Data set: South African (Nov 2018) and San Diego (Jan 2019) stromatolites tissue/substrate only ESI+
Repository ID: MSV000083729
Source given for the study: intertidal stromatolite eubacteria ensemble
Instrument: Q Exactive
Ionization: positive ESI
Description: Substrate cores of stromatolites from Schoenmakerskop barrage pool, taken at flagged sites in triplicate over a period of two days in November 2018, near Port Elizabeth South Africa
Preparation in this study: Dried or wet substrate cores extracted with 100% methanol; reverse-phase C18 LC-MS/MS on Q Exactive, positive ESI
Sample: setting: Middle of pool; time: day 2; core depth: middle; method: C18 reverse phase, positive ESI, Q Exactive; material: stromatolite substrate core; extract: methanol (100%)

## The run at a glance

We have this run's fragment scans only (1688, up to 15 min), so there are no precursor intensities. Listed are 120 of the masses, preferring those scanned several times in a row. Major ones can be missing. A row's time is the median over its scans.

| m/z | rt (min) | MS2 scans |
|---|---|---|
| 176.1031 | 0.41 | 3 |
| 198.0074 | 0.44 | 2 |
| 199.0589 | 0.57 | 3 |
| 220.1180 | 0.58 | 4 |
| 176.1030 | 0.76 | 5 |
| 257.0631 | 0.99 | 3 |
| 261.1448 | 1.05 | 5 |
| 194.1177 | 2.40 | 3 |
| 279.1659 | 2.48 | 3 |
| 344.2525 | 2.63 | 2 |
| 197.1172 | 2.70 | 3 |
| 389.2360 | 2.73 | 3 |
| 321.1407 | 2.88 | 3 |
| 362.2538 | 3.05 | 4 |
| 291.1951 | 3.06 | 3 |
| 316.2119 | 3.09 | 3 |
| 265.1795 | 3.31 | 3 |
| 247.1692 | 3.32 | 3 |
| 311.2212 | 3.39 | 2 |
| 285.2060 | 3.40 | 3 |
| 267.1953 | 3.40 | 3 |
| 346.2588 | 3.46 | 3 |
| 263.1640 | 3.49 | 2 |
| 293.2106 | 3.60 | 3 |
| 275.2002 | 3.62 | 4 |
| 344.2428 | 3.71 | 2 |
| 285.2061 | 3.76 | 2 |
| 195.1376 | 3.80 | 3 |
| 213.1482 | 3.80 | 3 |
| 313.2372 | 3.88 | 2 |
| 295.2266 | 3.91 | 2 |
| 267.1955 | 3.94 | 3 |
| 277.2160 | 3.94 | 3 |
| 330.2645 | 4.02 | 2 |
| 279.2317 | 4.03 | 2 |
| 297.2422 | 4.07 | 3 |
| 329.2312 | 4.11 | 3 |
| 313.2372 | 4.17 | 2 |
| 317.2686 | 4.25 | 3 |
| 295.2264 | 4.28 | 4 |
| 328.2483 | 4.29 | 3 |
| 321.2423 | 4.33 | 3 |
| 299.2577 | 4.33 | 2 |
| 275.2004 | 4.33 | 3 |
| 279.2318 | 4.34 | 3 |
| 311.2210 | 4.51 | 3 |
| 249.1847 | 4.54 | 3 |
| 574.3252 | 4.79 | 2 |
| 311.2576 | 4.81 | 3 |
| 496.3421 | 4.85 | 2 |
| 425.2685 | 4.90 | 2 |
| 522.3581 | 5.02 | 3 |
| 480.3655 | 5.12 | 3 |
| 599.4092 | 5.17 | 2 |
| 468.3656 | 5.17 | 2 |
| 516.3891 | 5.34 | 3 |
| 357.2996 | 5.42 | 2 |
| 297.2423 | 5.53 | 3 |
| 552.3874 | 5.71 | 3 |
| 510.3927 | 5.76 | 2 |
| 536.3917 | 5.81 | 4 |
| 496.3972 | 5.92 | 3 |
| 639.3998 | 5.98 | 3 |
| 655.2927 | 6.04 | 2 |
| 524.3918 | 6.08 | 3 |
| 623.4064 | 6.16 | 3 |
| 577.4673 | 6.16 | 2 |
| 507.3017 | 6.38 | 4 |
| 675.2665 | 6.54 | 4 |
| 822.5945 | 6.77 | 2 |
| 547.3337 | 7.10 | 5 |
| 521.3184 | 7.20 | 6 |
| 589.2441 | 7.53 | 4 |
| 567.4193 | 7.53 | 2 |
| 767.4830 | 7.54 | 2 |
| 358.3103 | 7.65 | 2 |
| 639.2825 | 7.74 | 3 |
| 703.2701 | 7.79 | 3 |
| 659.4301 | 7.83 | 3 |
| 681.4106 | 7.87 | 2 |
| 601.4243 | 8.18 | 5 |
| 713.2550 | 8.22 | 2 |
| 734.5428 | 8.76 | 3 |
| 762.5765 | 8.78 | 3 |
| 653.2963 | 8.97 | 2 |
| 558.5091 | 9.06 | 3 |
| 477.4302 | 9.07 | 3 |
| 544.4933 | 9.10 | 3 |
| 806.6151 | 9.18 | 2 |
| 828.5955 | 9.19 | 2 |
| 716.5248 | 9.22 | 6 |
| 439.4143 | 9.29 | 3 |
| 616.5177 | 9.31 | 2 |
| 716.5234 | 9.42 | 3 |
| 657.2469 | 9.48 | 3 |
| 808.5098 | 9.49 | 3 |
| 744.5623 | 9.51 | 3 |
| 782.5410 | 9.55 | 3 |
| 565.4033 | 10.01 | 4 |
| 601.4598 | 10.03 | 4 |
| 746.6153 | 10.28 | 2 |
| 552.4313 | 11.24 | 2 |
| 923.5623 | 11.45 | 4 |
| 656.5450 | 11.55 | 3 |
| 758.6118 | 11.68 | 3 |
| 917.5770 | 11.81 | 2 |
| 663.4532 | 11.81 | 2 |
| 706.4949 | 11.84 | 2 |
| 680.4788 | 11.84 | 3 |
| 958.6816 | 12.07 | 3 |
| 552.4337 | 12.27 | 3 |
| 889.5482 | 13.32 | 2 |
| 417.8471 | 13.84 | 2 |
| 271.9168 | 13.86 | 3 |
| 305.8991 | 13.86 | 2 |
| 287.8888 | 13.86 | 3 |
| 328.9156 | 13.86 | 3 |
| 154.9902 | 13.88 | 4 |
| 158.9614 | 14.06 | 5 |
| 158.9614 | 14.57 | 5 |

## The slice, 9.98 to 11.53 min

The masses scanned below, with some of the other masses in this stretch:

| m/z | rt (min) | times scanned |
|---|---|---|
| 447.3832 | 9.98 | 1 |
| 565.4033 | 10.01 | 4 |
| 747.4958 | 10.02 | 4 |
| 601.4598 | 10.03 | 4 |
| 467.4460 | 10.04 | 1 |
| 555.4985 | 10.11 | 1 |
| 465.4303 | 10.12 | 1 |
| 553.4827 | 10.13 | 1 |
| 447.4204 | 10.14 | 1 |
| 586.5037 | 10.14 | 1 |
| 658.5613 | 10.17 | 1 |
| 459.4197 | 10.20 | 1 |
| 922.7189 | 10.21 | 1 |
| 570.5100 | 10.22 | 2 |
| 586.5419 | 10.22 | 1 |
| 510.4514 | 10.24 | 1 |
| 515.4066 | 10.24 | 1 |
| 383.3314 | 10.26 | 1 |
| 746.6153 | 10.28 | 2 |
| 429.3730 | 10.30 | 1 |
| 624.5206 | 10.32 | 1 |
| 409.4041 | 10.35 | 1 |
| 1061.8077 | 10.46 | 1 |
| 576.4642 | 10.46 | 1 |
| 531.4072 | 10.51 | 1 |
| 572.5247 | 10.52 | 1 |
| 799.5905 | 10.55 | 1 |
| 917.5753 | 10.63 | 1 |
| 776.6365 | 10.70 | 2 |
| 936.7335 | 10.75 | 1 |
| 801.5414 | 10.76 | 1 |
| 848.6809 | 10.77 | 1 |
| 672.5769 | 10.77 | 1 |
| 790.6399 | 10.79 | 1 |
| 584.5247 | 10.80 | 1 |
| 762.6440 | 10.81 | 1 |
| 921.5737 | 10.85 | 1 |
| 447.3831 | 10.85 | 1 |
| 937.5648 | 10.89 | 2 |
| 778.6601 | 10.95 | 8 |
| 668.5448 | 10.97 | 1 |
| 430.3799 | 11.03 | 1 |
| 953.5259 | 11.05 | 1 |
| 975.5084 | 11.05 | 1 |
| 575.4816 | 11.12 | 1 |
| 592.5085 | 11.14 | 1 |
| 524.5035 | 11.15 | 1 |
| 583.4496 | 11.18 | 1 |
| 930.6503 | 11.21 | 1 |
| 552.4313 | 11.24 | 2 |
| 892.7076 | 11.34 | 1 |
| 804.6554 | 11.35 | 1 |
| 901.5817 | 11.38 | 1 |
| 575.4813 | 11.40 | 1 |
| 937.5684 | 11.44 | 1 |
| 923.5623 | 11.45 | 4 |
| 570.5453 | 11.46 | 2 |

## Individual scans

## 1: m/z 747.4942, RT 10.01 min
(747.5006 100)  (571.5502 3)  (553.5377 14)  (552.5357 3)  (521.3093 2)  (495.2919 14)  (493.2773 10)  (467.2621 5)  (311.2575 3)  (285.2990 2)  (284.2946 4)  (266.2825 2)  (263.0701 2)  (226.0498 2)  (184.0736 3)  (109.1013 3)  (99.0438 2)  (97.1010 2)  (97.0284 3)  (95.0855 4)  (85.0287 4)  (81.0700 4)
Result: By mass alone: 109.1013 C8H13+, 99.0438 C5H7O2+, 97.1010 C7H13+, 97.0284 C5H5O2+, 95.0855 C7H11+, 85.0287 C4H5O2+, 81.0700 C6H9+.

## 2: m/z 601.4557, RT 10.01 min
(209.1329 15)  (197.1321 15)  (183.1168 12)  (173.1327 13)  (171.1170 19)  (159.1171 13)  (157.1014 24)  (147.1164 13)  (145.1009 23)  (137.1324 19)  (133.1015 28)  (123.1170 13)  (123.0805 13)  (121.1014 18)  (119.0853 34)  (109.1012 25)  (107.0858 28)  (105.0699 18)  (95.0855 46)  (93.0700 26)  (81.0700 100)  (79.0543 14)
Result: Candidate ion formulas, none certain: C36H61N2O5+ 0.21. By mass alone: 173.1327 C13H17+, 171.1170 C13H15+, 159.1171 C12H15+, 157.1014 C12H13+, 147.1164 C11H15+, 145.1009 C11H13+, 137.1324 C10H17+, 133.1015 C10H13+, 123.1170 C9H15+, 123.0805 C8H11O+, 119.0853 C9H11+, 109.1012 C8H13+, 107.0858 C8H11+, 105.0699 C8H9+, 95.0855 C7H11+, 93.0700 C7H9+, 81.0700 C6H9+, 79.0543 C6H7+.

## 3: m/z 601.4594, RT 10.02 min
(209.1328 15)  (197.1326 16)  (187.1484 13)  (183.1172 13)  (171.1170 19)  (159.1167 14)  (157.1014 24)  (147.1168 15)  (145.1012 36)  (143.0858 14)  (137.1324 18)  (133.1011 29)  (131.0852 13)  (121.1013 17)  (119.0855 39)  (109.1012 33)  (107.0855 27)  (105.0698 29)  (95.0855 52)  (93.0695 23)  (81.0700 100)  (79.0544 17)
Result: Candidate ion formulas, none certain: C34H66O6P+ 0.53; C41H61O3+ 0.15. Top candidate: [M+H]+ of C34H65O6P. Assuming C34H66O6P+: fragment formulas: 209.1328 C16H17+, 197.1326 C15H17+, 187.1484 C14H19+, 183.1172 C14H15+, 171.1170 C13H15+, 159.1167 C12H15+, 157.1014 C12H13+, 147.1168 C11H15+, 145.1012 C11H13+, 143.0858 C11H11+, 137.1324 C10H17+, 133.1011 C10H13+, 131.0852 C10H11+, 119.0855 C9H11+, 109.1012 C8H13+, 107.0855 C8H11+, 105.0698 C8H9+, 95.0855 C7H11+, 93.0695 C7H9+, 81.0700 C6H9+, 79.0544 C6H7+.

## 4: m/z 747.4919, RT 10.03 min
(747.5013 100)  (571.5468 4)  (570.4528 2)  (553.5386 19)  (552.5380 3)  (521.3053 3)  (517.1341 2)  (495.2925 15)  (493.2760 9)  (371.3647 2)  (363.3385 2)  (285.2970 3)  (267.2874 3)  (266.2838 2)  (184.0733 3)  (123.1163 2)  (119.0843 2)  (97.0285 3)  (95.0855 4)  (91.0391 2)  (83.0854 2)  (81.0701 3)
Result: By mass alone: 123.1163 C9H15+, 97.0285 C5H5O2+, 95.0855 C7H11+, 91.0391 C3H7O3+, 83.0854 C6H11+, 81.0701 C6H9+.

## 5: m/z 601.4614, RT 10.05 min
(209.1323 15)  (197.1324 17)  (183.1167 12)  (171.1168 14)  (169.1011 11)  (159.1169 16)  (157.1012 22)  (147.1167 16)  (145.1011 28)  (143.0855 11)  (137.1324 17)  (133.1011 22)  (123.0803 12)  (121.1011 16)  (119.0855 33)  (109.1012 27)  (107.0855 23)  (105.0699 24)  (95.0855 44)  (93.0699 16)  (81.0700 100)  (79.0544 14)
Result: Candidate ion formulas, none certain: C41H61O3+ 0.72. Top candidate: [M+H]+ of C41H60O3. Assuming C41H61O3+: fragment formulas: 209.1323 C16H17+, 197.1324 C15H17+, 183.1167 C14H15+, 171.1168 C13H15+, 169.1011 C13H13+, 159.1169 C12H15+, 157.1012 C12H13+, 147.1167 C11H15+, 145.1011 C11H13+, 143.0855 C11H11+, 137.1324 C10H17+, 133.1011 C10H13+, 123.0803 C8H11O+, 119.0855 C9H11+, 109.1012 C8H13+, 107.0855 C8H11+, 105.0699 C8H9+, 95.0855 C7H11+, 93.0699 C7H9+, 81.0700 C6H9+, 79.0544 C6H7+.

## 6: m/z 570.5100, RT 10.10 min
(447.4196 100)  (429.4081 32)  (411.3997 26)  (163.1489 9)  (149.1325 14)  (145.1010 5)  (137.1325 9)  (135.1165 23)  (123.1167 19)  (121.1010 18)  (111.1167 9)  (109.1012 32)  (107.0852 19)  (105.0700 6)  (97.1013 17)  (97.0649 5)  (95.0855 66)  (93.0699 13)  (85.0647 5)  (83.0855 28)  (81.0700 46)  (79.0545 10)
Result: Candidate ion formulas, none certain: C34H68NO5+ 0.25. By mass alone: 149.1325 C11H17+, 145.1010 C11H13+, 137.1325 C10H17+, 135.1165 C10H15+, 123.1167 C9H15+, 111.1167 C8H15+, 109.1012 C8H13+, 107.0852 C8H11+, 105.0700 C8H9+, 97.1013 C7H13+, 95.0855 C7H11+, 93.0699 C7H9+, 85.0647 C5H9O+, 83.0855 C6H11+, 81.0700 C6H9+, 79.0545 C6H7+.

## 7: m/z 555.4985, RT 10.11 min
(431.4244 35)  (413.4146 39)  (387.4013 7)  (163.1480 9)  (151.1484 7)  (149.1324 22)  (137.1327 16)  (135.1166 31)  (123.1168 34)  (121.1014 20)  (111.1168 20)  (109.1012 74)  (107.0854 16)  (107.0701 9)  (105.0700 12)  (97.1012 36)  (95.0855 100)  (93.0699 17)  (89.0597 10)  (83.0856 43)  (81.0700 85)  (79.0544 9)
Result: Tentatively the lipid MG 31:1;O (C34H66O5, [M+H]+).
Annotated peaks:
- 79.0544 C6H7+
- 81.0700 C6H9+
- 83.0856 C6H11+
- 93.0699 C7H9+
- 95.0855 C7H11+
- 97.1012 C7H13+
- 105.0700 C8H9+
- 107.0701 C4H11O3+
- 107.0854 C8H11+
- 109.1012 C8H13+
- 111.1168 C8H15+
- 123.1168 C9H15+
- 135.1166 C10H15+
- 137.1327 C10H17+
- 149.1324 C11H17+
- 151.1484 C11H19+
- 163.1480 C12H19+

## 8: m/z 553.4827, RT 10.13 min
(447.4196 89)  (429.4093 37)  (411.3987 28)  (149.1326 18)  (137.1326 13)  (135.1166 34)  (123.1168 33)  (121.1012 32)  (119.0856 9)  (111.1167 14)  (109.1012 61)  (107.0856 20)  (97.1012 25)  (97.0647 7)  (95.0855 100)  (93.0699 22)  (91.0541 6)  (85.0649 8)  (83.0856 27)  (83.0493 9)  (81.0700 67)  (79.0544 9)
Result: Candidate ion formulas, none certain: C34H65O5+ 0.81. Top candidate: [M+H]+ of C34H64O5. Assuming C34H65O5+: assigned product ions: 447.4196 C30H55O2+, 149.1326 C11H17+, 137.1326 C10H17+, 135.1166 C10H15+, 123.1168 C9H15+, 119.0856 C9H11+, 111.1167 C8H15+, 109.1012 C8H13+, 107.0856 C8H11+, 97.1012 C7H13+, 97.0647 C6H9O+, 95.0855 C7H11+, 93.0699 C7H9+, 91.0541 C7H7+, 85.0649 C5H9O+, 83.0856 C6H11+, 83.0493 C5H7O+, 81.0700 C6H9+, 79.0544 C6H7+.

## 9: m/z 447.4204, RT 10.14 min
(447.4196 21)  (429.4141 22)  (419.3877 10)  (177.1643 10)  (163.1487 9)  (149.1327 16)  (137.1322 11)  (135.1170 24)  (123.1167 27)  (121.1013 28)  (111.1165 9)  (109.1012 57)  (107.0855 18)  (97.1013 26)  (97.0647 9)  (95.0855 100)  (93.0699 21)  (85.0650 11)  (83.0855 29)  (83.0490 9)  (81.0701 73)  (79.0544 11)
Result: Ion C30H55O2+, likely [M+H]+ of C30H54O2; structure open.
Possible structures for C30H54O2 [M+H]+ (probability):
- CC(=CCCC1C(C)(O)CCC2C(C)(C)CCCC21C)CCC1C(C)(C)CCCC1(C)O: 0.11
- CC1(C)CCCC2(C)C1CCC(C)(O)C2CCC1C(C)(O)CCC2C(C)(C)CCCC21C: 0.05
- something else: 0.84
Annotated peaks:
- 79.0544 C6H7+
- 81.0701 C6H9+
- 83.0490 C5H7O+
- 83.0855 C6H11+
- 85.0650 C5H9O+
- 93.0699 C7H9+
- 95.0855 C7H11+
- 97.0647 C6H9O+
- 97.1013 C7H13+
- 107.0855 C8H11+
- 109.1012 C8H13+
- 111.1165 C8H15+
- 123.1167 C9H15+
- 135.1170 C10H15+
- 137.1322 C10H17+
- 149.1327 C11H17+
- 163.1487 C12H19+
- 177.1643 C13H21+
- 419.3877 C28H51O2+ (loss of C2H4)
- 447.4196 C30H55O2+ (precursor)

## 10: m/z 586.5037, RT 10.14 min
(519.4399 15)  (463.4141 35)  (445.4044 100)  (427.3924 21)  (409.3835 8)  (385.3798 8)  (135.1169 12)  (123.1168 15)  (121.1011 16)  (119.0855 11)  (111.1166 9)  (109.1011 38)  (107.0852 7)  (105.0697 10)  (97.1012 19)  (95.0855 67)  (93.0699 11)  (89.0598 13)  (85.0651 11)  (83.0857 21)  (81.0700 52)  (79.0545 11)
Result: Candidate ion formulas, none certain: C34H68NO6+ 0.31. By mass alone: 135.1169 C10H15+, 123.1168 C9H15+, 119.0855 C9H11+, 111.1166 C8H15+, 109.1011 C8H13+, 107.0852 C8H11+, 105.0697 C8H9+, 97.1012 C7H13+, 95.0855 C7H11+, 93.0699 C7H9+, 89.0598 C4H9O2+, 85.0651 C5H9O+, 83.0857 C6H11+, 81.0700 C6H9+, 79.0545 C6H7+.

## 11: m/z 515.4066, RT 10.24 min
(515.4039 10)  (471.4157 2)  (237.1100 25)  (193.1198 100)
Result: Candidate ion formulas, none certain: C31H56NaO4+ 0.15.

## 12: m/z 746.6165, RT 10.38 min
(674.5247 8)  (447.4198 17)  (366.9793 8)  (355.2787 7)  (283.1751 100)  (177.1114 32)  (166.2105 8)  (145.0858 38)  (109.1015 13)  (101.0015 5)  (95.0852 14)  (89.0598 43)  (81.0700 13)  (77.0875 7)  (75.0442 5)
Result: Best ion formula, uncertain: C42H84NO9+.
Annotated peaks:
- 75.0442 C3H7O2+
- 81.0700 C6H9+
- 95.0852 C7H11+
- 109.1015 C8H13+
- 145.0858 C7H13O3+
- 283.1751 C12H27O7+

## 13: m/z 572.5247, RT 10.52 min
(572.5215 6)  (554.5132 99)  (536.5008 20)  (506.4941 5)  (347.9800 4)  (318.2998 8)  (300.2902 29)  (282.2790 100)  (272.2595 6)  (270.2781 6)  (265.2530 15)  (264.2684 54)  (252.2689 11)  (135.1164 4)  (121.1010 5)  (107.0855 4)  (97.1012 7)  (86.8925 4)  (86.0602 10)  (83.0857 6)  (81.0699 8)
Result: Tentatively the lipid Cer 34:0;O4 (C34H69NO5, [M+H]+).
Annotated peaks:
- 81.0699 C6H9+
- 83.0857 C6H11+
- 86.0602 C4H8NO+
- 97.1012 C7H13+
- 107.0855 C8H11+
- 252.2689 C17H34N+
- 264.2684 C18H34N+
- 265.2530 C18H33O+
- 270.2781 C17H36NO+
- 272.2595 C16H34NO2+
- 282.2790 C18H36NO+
- 300.2902 C18H38NO2+
- 318.2998 C18H40NO3+
- 506.4941 C33H64NO2+
- 554.5132 C34H68NO4+ (loss of H2O)
- 572.5215 C34H70NO5+ (precursor)

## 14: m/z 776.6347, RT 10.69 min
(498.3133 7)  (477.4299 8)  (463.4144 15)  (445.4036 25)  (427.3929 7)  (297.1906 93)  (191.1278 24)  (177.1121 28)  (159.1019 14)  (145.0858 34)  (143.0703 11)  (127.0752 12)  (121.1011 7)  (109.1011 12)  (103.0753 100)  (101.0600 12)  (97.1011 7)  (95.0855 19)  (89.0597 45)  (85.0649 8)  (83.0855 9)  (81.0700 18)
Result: By mass alone: 159.1019 C8H15O3+, 145.0858 C7H13O3+, 143.0703 C7H11O3+, 127.0752 C7H11O2+, 109.1011 C8H13+, 103.0753 C5H11O2+, 101.0600 C5H9O2+, 97.1011 C7H13+, 95.0855 C7H11+, 89.0597 C4H9O2+, 85.0649 C5H9O+, 83.0855 C6H11+, 81.0700 C6H9+. Possible markers: 89.0597 (polyethylene glycol unit).

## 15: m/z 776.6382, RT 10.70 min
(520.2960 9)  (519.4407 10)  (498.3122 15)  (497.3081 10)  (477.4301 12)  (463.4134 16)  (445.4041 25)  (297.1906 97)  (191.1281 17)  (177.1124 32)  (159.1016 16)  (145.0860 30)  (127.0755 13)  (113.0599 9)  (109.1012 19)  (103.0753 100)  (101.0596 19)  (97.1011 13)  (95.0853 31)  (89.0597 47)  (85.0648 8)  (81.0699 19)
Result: By mass alone: 159.1016 C8H15O3+, 145.0860 C7H13O3+, 127.0755 C7H11O2+, 113.0599 C6H9O2+, 109.1012 C8H13+, 103.0753 C5H11O2+, 101.0596 C5H9O2+, 97.1011 C7H13+, 95.0853 C7H11+, 89.0597 C4H9O2+, 85.0648 C5H9O+, 81.0699 C6H9+. Possible markers: 89.0597 (polyethylene glycol unit).

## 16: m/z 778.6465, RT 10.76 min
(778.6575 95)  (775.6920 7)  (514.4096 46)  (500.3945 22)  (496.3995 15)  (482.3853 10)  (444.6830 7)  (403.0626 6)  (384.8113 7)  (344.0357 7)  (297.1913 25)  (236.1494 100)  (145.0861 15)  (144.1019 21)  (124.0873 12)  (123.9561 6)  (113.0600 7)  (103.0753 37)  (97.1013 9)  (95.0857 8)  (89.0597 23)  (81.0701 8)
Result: By mass alone: 145.0861 C7H13O3+, 144.1019 C7H14NO2+, 113.0600 C6H9O2+, 103.0753 C5H11O2+, 97.1013 C7H13+, 95.0857 C7H11+, 89.0597 C4H9O2+, 81.0701 C6H9+. Possible markers: 89.0597 (polyethylene glycol unit).

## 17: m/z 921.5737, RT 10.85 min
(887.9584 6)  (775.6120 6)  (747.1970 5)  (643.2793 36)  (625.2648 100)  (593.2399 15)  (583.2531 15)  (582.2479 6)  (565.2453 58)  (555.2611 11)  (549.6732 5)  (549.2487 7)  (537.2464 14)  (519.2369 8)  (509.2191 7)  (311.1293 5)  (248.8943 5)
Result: Best ion formula, uncertain: C55H77N4O8+.
Annotated peaks:
- 311.1293 C20H15N4+
- 555.2611 C32H35N4O5+
- 565.2453 C33H33N4O5+
- 582.2479 C35H36NO7+
- 583.2531 C33H35N4O6+
- 593.2399 C34H33N4O6+
- 625.2648 C35H37N4O7+

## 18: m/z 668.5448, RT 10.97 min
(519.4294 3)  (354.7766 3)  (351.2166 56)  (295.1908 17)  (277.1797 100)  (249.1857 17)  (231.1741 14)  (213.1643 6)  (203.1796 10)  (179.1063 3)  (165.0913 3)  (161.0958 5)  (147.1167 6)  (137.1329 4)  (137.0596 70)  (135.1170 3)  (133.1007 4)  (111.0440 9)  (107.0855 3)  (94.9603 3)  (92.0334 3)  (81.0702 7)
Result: Candidate ion formulas, none certain: C39H74NO7+ 0.82. Top candidate: [M+H]+ of C39H73NO7. Assuming C39H74NO7+: fragment formulas: 351.2166 C20H31O5+, 295.1908 C17H27O4+, 277.1797 C17H25O3+, 249.1857 C16H25O2+, 231.1741 C16H23O+, 213.1643 C16H21+, 203.1796 C15H23+, 161.0958 C11H13O+, 147.1167 C11H15+, 137.1329 C10H17+, 137.0596 C8H9O2+, 111.0440 C6H7O2+, 81.0702 C6H9+.

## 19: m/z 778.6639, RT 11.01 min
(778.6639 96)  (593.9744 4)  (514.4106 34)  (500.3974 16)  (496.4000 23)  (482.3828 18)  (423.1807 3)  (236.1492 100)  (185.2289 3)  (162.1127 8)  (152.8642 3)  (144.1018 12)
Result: By mass alone: 162.1127 C7H16NO3+, 144.1018 C7H14NO2+.

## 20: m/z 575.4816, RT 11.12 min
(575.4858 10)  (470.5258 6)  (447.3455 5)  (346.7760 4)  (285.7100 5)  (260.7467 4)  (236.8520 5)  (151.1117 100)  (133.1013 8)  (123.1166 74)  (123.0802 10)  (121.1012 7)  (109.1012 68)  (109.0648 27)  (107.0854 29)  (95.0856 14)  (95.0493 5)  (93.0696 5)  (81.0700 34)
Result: Candidate ion formulas, none certain: C40H63O2+ 0.88. Assuming C40H63O2+: peaks explained: 151.1117 C10H15O+, 133.1013 C10H13+, 123.1166 C9H15+, 123.0802 C8H11O+, 109.1012 C8H13+, 109.0648 C7H9O+, 107.0854 C8H11+, 95.0856 C7H11+, 95.0493 C6H7O+, 93.0696 C7H9+, 81.0700 C6H9+.

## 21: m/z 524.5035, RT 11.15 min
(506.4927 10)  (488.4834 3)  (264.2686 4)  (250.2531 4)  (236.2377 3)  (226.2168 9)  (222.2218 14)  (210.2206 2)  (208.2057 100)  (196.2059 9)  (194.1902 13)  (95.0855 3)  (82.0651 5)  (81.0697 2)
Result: Tentatively the lipid Cer 33:1;O2 (C33H65NO3, [M+H]+).
Annotated peaks:
- 82.0651 C5H8N+
- 194.1902 C13H24N+
- 196.2059 C13H26N+
- 208.2057 C14H26N+
- 222.2218 C15H28N+
- 226.2168 C14H28NO+
- 264.2686 C18H34N+
- 506.4927 C33H64NO2+ (loss of H2O)

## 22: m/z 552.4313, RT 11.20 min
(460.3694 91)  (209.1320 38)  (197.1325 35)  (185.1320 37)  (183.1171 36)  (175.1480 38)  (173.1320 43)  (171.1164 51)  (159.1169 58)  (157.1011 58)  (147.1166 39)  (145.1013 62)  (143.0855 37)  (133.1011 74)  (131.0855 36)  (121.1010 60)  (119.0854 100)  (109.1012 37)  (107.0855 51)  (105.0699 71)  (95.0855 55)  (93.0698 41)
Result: Candidate ion formulas, none certain: C38H54N3+ 0.12. By mass alone: 173.1320 C13H17+, 171.1164 C13H15+, 159.1169 C12H15+, 157.1011 C12H13+, 147.1166 C11H15+, 145.1013 C11H13+, 143.0855 C11H11+, 133.1011 C10H13+, 131.0855 C10H11+, 119.0854 C9H11+, 109.1012 C8H13+, 107.0855 C8H11+, 105.0699 C8H9+, 95.0855 C7H11+, 93.0698 C7H9+.

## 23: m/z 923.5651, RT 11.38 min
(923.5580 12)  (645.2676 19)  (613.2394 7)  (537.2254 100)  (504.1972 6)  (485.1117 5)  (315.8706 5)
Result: Ion C56H76N4NaO6+, likely [M+Na]+ of C56H76N4O6; structure open. Another ion of the same compound would help confirm this.
Annotated peaks:
- 504.1972 C36H26NO2+
- 613.2394 C35H34N4NaO5+
- 923.5580 C56H76N4NaO6+ (precursor)

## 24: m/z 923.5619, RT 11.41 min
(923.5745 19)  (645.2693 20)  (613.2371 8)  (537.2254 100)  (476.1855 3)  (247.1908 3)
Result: Ion C56H76N4NaO6+, likely [M+Na]+ of C56H76N4O6; structure open. Another ion of the same compound would help confirm this.

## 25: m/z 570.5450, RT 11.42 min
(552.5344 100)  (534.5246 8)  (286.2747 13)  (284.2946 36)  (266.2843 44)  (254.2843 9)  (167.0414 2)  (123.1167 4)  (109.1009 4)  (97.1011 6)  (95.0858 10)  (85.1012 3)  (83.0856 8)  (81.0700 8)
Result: Tentatively the lipid Cer 35:0;O3 (C35H71NO4, [M+H]+).
Annotated peaks:
- 81.0700 C6H9+
- 83.0856 C6H11+
- 95.0858 C7H11+
- 97.1011 C7H13+
- 109.1009 C8H13+
- 123.1167 C9H15+
- 254.2843 C17H36N+
- 266.2843 C18H36N+
- 284.2946 C18H38NO+
- 286.2747 C17H36NO2+
- 534.5246 C35H68NO2+ (loss of 2 H2O)
- 552.5344 C35H70NO3+ (loss of H2O)

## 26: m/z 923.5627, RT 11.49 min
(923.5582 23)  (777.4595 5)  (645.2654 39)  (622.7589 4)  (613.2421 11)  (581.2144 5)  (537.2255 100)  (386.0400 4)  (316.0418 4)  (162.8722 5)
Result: Ion C56H76N4NaO6+, likely [M+Na]+ of C56H76N4O6; structure open. Another ion of the same compound would help confirm this.
Annotated peaks:
- 581.2144 C34H30N4NaO4+
- 613.2421 C35H34N4NaO5+
- 645.2654 C36H38N4NaO6+
- 923.5582 C56H76N4NaO6+ (precursor)

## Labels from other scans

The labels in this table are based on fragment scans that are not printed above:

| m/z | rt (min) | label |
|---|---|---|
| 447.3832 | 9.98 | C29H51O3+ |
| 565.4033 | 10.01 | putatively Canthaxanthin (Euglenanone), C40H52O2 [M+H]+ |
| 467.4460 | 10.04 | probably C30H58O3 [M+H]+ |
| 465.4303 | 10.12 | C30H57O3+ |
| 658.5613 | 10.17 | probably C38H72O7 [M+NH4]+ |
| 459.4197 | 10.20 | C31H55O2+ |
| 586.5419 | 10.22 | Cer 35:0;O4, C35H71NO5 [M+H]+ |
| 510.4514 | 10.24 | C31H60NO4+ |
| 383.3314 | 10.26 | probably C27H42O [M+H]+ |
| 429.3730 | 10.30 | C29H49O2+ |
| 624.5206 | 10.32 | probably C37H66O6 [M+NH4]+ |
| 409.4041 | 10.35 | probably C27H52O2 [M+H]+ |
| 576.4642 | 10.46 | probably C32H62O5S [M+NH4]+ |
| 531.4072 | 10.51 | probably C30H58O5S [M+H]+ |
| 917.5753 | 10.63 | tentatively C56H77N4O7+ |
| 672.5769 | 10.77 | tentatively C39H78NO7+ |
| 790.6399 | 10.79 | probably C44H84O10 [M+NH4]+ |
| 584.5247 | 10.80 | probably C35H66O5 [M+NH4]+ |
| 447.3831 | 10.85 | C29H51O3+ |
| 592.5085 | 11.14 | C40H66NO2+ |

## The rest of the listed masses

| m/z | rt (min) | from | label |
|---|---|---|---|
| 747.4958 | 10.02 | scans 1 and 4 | no label |
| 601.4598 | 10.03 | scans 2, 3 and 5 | no label |
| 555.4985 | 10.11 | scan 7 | tentatively MG 31:1;O, C34H66O5 [M+H]+ |
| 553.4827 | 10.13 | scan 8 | no label |
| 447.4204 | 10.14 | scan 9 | probably C30H54O2 [M+H]+ |
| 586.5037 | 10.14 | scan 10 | no label |
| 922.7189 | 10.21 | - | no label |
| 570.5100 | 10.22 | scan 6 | no label |
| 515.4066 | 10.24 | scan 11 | no label |
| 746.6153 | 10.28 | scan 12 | tentatively C42H84NO9+ |
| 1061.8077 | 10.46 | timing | probably [2M+H]+ of the molecule that gives 531.4072 (C30H58O5S) |
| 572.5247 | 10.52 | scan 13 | tentatively Cer 34:0;O4, C34H69NO5 [M+H]+ |
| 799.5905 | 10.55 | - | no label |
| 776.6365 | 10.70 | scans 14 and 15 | no label |
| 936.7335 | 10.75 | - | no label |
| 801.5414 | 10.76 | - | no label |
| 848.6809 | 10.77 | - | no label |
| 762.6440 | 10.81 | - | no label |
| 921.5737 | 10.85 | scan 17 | tentatively C55H77N4O8+ |
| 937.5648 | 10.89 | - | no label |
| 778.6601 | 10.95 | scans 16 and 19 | no label |
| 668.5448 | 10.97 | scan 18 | no label |
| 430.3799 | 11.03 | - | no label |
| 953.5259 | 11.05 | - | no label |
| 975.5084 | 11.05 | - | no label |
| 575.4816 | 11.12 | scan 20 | no label |
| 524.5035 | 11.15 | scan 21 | tentatively Cer 33:1;O2, C33H65NO3 [M+H]+ |
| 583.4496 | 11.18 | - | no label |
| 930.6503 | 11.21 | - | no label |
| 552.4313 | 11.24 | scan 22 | no label |
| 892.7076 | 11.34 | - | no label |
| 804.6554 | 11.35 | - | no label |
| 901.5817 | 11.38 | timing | probably [M+H]+ of the molecule that gives 923.5623 (C56H76N4O6) |
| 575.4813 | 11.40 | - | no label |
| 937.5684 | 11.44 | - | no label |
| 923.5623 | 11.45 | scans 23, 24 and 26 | probably C56H76N4O6 [M+Na]+ |
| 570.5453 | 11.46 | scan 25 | tentatively Cer 35:0;O3, C35H71NO4 [M+H]+ |

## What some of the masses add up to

- At 10.51 min, 2 masses probably come from one molecule, C30H58O5S: 531.4072 [M+H]+ and 1061.8077 [2M+H]+.
- At 11.45 min, 2 masses probably come from one molecule, C56H76N4O6: 923.5623 [M+Na]+ and 901.5817 [M+H]+.